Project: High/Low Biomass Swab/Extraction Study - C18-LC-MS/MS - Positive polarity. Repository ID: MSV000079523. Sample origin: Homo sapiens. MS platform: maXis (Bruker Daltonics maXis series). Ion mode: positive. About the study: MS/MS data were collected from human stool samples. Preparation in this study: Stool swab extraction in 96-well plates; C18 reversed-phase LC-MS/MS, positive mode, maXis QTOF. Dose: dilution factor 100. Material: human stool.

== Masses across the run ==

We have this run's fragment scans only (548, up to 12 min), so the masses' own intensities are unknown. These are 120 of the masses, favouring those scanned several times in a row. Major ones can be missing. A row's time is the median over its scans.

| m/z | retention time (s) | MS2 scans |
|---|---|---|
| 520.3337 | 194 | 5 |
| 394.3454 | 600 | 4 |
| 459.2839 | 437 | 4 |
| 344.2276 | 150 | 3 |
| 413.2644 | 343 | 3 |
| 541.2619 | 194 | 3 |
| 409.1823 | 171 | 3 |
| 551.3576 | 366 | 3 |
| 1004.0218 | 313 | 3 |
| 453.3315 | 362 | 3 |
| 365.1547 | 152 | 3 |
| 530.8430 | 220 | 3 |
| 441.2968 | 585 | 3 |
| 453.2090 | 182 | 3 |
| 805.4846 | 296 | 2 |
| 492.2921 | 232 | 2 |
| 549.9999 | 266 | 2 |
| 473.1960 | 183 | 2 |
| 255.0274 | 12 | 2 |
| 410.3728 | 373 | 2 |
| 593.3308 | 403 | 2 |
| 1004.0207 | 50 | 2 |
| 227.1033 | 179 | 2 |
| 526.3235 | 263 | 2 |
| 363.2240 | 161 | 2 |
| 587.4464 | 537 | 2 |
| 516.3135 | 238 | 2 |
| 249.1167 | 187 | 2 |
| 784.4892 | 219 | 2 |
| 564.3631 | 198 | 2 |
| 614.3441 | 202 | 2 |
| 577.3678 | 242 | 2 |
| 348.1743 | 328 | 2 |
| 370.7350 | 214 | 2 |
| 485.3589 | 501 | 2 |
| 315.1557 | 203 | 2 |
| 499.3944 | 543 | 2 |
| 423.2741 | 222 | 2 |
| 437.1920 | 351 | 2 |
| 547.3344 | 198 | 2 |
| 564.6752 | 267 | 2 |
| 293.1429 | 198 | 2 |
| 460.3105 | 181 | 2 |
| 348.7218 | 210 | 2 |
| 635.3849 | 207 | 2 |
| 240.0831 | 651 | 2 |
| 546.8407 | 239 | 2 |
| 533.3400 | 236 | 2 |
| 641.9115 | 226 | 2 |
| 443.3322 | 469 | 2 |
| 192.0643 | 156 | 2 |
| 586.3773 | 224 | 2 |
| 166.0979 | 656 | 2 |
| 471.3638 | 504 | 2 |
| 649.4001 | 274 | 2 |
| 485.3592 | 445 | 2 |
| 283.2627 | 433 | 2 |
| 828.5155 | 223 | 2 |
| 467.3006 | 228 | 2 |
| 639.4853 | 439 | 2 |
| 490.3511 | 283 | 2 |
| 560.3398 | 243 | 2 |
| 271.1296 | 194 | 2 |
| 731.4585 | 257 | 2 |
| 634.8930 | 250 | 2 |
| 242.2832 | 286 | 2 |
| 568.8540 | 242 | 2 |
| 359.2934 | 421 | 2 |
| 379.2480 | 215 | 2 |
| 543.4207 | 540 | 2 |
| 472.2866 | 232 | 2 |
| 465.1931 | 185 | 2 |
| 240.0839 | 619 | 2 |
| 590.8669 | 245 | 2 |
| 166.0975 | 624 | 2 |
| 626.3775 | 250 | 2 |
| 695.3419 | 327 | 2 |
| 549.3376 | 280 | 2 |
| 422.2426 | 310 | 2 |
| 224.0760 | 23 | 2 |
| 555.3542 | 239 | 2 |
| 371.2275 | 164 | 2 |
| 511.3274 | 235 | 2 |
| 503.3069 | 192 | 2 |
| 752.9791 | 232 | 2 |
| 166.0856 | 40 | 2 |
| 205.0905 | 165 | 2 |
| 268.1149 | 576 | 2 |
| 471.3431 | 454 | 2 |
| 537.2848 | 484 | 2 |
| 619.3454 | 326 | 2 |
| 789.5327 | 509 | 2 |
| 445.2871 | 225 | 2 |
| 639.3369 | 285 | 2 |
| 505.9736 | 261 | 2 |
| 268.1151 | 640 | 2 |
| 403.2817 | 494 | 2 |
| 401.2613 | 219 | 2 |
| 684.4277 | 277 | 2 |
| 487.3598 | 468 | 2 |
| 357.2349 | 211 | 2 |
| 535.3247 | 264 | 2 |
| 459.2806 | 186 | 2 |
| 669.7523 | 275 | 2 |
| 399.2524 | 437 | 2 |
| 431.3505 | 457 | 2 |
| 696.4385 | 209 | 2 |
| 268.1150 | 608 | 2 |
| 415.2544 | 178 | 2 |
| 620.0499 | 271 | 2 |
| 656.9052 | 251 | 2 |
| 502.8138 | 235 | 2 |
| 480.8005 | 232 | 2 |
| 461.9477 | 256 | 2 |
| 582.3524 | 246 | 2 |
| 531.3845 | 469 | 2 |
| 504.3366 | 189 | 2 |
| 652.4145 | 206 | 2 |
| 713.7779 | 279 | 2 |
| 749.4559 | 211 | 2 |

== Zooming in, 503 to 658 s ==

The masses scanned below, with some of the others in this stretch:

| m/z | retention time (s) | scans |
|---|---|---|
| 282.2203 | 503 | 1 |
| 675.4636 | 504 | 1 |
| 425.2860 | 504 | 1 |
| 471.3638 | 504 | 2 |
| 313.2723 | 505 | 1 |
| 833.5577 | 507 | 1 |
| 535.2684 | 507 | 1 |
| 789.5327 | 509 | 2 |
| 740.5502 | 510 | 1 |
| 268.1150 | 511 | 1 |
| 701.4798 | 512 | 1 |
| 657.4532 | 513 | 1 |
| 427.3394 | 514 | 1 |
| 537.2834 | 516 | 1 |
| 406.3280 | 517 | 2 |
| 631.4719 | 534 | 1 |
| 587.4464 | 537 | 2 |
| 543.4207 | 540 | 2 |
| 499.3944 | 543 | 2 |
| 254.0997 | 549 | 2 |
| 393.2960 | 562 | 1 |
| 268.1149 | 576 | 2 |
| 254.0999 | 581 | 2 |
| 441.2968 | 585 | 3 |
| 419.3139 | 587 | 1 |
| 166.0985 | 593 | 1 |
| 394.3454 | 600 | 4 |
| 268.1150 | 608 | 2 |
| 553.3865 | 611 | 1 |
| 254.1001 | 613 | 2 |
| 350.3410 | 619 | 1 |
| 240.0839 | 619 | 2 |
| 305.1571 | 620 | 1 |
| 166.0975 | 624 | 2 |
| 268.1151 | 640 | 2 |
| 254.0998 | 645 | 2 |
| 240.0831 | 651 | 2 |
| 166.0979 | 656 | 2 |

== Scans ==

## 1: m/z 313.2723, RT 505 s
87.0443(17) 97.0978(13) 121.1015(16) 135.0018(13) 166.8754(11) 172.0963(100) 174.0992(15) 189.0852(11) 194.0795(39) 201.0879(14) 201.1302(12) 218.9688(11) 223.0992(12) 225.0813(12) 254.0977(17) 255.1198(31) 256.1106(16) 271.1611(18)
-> Small ions: 87.0443 C4H7O2+. Formula: undetermined. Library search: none.

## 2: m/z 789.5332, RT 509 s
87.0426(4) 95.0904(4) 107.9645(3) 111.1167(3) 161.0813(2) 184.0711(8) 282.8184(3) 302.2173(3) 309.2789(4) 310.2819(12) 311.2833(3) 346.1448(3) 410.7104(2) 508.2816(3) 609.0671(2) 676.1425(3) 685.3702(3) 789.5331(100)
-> Small ions: 111.1167 C8H15+, 87.0426 C4H7O2+. Formula: undetermined. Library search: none.

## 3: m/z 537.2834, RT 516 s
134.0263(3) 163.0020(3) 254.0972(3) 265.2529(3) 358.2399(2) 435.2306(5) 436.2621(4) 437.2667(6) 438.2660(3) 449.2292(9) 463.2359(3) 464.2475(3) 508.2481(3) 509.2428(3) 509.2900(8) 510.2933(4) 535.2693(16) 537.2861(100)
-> Precursor loses CO to 509.2900. Formula: undetermined. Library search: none.

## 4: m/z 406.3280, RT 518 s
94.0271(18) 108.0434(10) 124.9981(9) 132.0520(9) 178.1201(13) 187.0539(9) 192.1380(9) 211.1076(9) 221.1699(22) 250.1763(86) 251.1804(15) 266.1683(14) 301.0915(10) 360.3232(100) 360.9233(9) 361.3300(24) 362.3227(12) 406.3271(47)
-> Precursor loses CH2O2 to 360.3232. Formula candidates: C20H44N3O5+, score 0.12. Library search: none.

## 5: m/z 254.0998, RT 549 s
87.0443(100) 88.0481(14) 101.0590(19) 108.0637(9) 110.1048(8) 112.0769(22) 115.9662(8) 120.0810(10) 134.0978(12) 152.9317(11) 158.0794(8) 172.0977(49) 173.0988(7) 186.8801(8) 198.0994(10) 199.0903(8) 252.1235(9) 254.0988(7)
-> Small ions: 112.0769 C6H10NO+, 87.0443 C4H7O2+. Formula: undetermined. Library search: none.

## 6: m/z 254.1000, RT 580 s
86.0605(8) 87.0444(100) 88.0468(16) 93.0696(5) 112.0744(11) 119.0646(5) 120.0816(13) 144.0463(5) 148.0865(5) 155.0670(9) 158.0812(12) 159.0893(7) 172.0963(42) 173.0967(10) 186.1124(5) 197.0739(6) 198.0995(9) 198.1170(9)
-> Small ions: 87.0444 C4H7O2+, 86.0605 C4H8NO+. Formula: undetermined. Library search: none.

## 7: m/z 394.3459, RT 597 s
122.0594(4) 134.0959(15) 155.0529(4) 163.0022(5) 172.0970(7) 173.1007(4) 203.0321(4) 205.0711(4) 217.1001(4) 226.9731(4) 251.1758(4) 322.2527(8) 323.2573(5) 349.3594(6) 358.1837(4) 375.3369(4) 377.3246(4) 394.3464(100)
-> Tentative composition C28H44N+. This scan alone may not settle the call.

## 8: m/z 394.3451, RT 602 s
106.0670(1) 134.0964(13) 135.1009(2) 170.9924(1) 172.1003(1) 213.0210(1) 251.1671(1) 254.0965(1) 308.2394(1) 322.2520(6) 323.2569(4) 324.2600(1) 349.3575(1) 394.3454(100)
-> Formula candidates: C23H44N3O2+, score 0.09. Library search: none.

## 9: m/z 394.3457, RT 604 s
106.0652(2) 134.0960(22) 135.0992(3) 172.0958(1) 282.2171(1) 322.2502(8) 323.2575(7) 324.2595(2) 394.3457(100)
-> [M+H]+ of C28H43N, probably DODPA, CC(C)(C)CC(C)(C)c1ccc(Nc2ccc(C(C)(C)CC(C)(C)C)cc2)cc1. Estimated probability 0.71. Class: Benzene and substituted derivatives.
Ranked candidates for C28H43N [M+H]+: DODPA, CC(C)(C)CC(C)(C)c1ccc(Nc2ccc(C(C)(C)CC(C)(C)C)cc2)cc1 0.71; CCCCCC(C)(C)c1ccc(Nc2ccc(C(C)(C)CCCCC)cc2)cc1 0.12; CCC(C)(C)C(C)(C)c1ccc(Nc2ccc(C(C)(C)C(C)(C)CC)cc2)cc1 0.04; something else 0.13
Assigned peaks: 394.3457: precursor; 322.2502: C23H32N+ (*C(C)(C)c1ccc(Nc2ccc(C(C)(C)CC(C)(C)C)cc2)cc1); 134.0960: C9H12N+; 106.0652: C7H8N+

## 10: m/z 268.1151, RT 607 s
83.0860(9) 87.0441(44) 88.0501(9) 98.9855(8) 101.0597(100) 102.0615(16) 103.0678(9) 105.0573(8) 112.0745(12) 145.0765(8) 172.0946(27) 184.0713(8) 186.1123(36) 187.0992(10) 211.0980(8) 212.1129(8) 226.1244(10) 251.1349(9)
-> Small ions: 87.0441 C4H7O2+, 83.0860 C6H11+. Formula: undetermined. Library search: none.

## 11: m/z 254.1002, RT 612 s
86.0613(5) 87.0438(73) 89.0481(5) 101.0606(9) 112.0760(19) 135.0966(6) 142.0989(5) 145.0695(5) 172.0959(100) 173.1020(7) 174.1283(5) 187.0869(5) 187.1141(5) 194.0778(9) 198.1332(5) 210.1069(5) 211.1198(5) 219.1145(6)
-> [M+Na]+ of C10H17NO5; best candidate, uncertain: 2-[acetyl(2-acetyloxyethyl)amino]ethyl acetate, CC(=O)OCCN(CCOC(C)=O)C(C)=O. Estimated probability 0.58.
Ranked candidates for C10H17NO5 [M+Na]+: 2-[acetyl(2-acetyloxyethyl)amino]ethyl acetate, CC(=O)OCCN(CCOC(C)=O)C(C)=O 0.58; something else 0.42
Assigned peaks: 194.0778: C8H13NNaO3+ loss of C2H4O2; 112.0760: C6H10NO+ loss of C4H7NaO4; 101.0606: C5H9O2+ loss of C5H8NNaO3; 87.0438: C4H7O2+ loss of C6H10NNaO3; 86.0613: C4H8NO+ loss of C6H9NaO4

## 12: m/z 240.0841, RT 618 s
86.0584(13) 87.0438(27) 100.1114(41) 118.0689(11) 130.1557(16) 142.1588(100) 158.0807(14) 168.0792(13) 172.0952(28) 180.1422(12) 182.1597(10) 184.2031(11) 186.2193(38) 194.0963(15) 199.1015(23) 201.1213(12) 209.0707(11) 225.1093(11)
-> Small ions: 100.1114 C6H14N+, 87.0438 C4H7O2+. Formula: undetermined. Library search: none.

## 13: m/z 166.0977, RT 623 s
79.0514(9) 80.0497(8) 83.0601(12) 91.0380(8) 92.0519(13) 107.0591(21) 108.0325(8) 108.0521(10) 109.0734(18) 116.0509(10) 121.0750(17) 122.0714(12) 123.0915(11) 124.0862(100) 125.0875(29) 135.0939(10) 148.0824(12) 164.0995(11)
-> C8H12N3O+; most likely C8H11N3O as [M+H]+. No structure assigned. Estimated probability 0.74.
Ranked candidates for C8H11N3O [M+H]+: CC(=O)Nc1c(N)cccc1N (in silico) 0.05; CC(=O)Nc1nc(N)ccc1C (in silico) 0.04; CC(=O)NC1CC1c1cnc[nH]1 (in silico) 0.03; CC(=O)Nc1ccc(C)c(N)n1 (in silico) 0.03; something else 0.85
Assigned peaks: 124.0862: C6H10N3+ loss of C2H2O; 123.0915: C7H11N2+ loss of HNCO; 122.0714: C6H8N3+ loss of C2H4O; 121.0750: C7H9N2+ loss of CH3NO; 107.0591: C6H7N2+ loss of C2H5NO; 83.0601: C4H7N2+ loss of C4H5NO; 80.0497: C5H6N+ loss of C3H6N2O

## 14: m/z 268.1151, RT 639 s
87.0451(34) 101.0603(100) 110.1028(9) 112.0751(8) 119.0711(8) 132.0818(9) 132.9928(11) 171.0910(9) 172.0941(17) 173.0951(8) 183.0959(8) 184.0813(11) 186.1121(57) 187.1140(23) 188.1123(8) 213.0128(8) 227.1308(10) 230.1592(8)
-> Small ions: 132.0818 C9H10N+, 87.0451 C4H7O2+. Formula: undetermined. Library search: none.

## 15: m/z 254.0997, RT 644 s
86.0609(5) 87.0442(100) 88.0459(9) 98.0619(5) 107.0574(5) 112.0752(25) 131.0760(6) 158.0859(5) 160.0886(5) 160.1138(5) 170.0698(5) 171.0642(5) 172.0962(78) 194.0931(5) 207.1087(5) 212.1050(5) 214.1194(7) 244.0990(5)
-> C10H17NNaO5+; most likely C10H17NO5 as [M+Na]+. No structure assigned. Estimated probability 0.75. Class: Carboxylic acids and derivatives.
Ranked candidates for C10H17NO5 [M+Na]+: 2-[acetyl(2-acetyloxyethyl)amino]ethyl acetate, CC(=O)OCCN(CCOC(C)=O)C(C)=O 0.30; something else 0.70
Assigned peaks: 112.0752: C6H10NO+ loss of C4H7NaO4; 87.0442: C4H7O2+ loss of C6H10NNaO3; 86.0609: C4H8NO+ loss of C6H9NaO4

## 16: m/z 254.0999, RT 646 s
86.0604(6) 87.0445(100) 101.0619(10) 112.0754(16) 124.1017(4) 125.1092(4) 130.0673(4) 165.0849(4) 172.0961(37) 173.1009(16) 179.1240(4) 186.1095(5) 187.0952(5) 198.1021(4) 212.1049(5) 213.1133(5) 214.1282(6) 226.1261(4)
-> C10H17NNaO5+; most likely C10H17NO5 as [M+Na]+. No structure assigned. Estimated probability 0.75. Class: Carboxylic acids and derivatives. This scan alone may not settle the call.
Ranked candidates for C10H17NO5 [M+Na]+: 2-[acetyl(2-acetyloxyethyl)amino]ethyl acetate, CC(=O)OCCN(CCOC(C)=O)C(C)=O 0.37; something else 0.63
Assigned peaks: 112.0754: C6H10NO+ loss of C4H7NaO4; 87.0445: C4H7O2+ loss of C6H10NNaO3; 86.0604: C4H8NO+ loss of C6H9NaO4

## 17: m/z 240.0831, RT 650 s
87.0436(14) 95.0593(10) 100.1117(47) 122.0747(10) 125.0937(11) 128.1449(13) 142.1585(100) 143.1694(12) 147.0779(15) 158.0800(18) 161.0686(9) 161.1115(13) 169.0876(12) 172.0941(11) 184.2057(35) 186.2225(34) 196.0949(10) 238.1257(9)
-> Small ions: 100.1117 C6H14N+, 87.0436 C4H7O2+. Formula: undetermined. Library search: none.

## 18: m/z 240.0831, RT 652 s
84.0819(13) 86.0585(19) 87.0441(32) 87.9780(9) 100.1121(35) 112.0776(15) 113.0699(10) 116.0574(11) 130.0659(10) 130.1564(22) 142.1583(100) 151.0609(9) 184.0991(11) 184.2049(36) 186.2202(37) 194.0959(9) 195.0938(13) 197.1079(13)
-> Small ions: 130.0659 C9H8N+, 100.1121 C6H14N+, 87.0441 C4H7O2+, 84.0819 C5H10N+. Formula: undetermined. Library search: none.

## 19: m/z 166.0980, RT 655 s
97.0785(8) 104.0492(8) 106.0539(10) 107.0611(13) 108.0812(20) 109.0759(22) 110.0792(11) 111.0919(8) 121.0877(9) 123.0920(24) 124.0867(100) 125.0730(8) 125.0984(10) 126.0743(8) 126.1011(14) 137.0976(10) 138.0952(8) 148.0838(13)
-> C8H12N3O+; most likely C8H11N3O as [M+H]+. No structure assigned. Estimated probability 0.79.
Ranked candidates for C8H11N3O [M+H]+: CC(=O)Nc1nc(N)ccc1C (in silico) 0.05; CC(=O)Nc1ccc(C)c(N)n1 (in silico) 0.04; CC(=O)Nc1cc(C)cc(N)n1 (in silico) 0.04; something else 0.87
Assigned peaks: 124.0867: C6H10N3+ loss of C2H2O; 123.0920: C7H11N2+ loss of HNCO; 111.0919: C6H11N2+ loss of C2HNO; 109.0759: C6H9N2+ loss of C2H3NO; 108.0812: C7H10N+ loss of CH2N2O; 107.0611: C6H7N2+ loss of C2H5NO; 104.0492: C7H6N+ loss of CH6N2O

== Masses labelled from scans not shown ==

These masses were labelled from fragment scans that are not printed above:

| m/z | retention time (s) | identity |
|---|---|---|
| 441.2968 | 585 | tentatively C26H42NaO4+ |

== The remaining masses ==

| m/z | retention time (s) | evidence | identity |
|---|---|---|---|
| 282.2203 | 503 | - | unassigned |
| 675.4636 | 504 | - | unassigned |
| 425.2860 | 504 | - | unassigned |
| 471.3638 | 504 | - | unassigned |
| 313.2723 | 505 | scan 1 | unassigned |
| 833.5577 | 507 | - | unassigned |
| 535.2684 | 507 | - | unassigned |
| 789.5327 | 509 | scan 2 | unassigned |
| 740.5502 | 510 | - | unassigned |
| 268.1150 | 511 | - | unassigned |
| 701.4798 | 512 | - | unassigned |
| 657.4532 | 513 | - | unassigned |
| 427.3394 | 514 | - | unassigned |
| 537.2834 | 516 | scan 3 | unassigned |
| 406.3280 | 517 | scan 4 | unassigned |
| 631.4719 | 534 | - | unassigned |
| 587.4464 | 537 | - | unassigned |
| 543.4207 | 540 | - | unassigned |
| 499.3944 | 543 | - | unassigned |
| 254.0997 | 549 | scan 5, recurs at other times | unassigned (perhaps background, or a peak's tail) |
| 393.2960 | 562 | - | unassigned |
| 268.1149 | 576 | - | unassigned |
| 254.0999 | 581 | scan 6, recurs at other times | unassigned (perhaps background, or a peak's tail) |
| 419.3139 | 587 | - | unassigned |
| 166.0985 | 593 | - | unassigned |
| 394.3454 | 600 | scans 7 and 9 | likely DODPA, C28H43N [M+H]+, usually a lab contaminant |
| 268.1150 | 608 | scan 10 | unassigned |
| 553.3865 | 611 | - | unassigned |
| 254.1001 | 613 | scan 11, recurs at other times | tentatively 2-[acetyl(2-acetyloxyethyl)amino]ethyl acetate, C10H17NO5 [M+Na]+, usually a lab contaminant (perhaps background, or a peak's tail) |
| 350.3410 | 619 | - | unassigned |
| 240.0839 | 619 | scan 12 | unassigned |
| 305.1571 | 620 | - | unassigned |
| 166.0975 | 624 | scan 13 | probably C8H11N3O [M+H]+ |
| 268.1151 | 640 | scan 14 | unassigned |
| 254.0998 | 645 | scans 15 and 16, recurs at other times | probably C10H17NO5 [M+Na]+ (perhaps background, or a peak's tail) |
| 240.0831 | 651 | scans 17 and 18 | unassigned |
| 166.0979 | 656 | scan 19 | probably C8H11N3O [M+H]+ |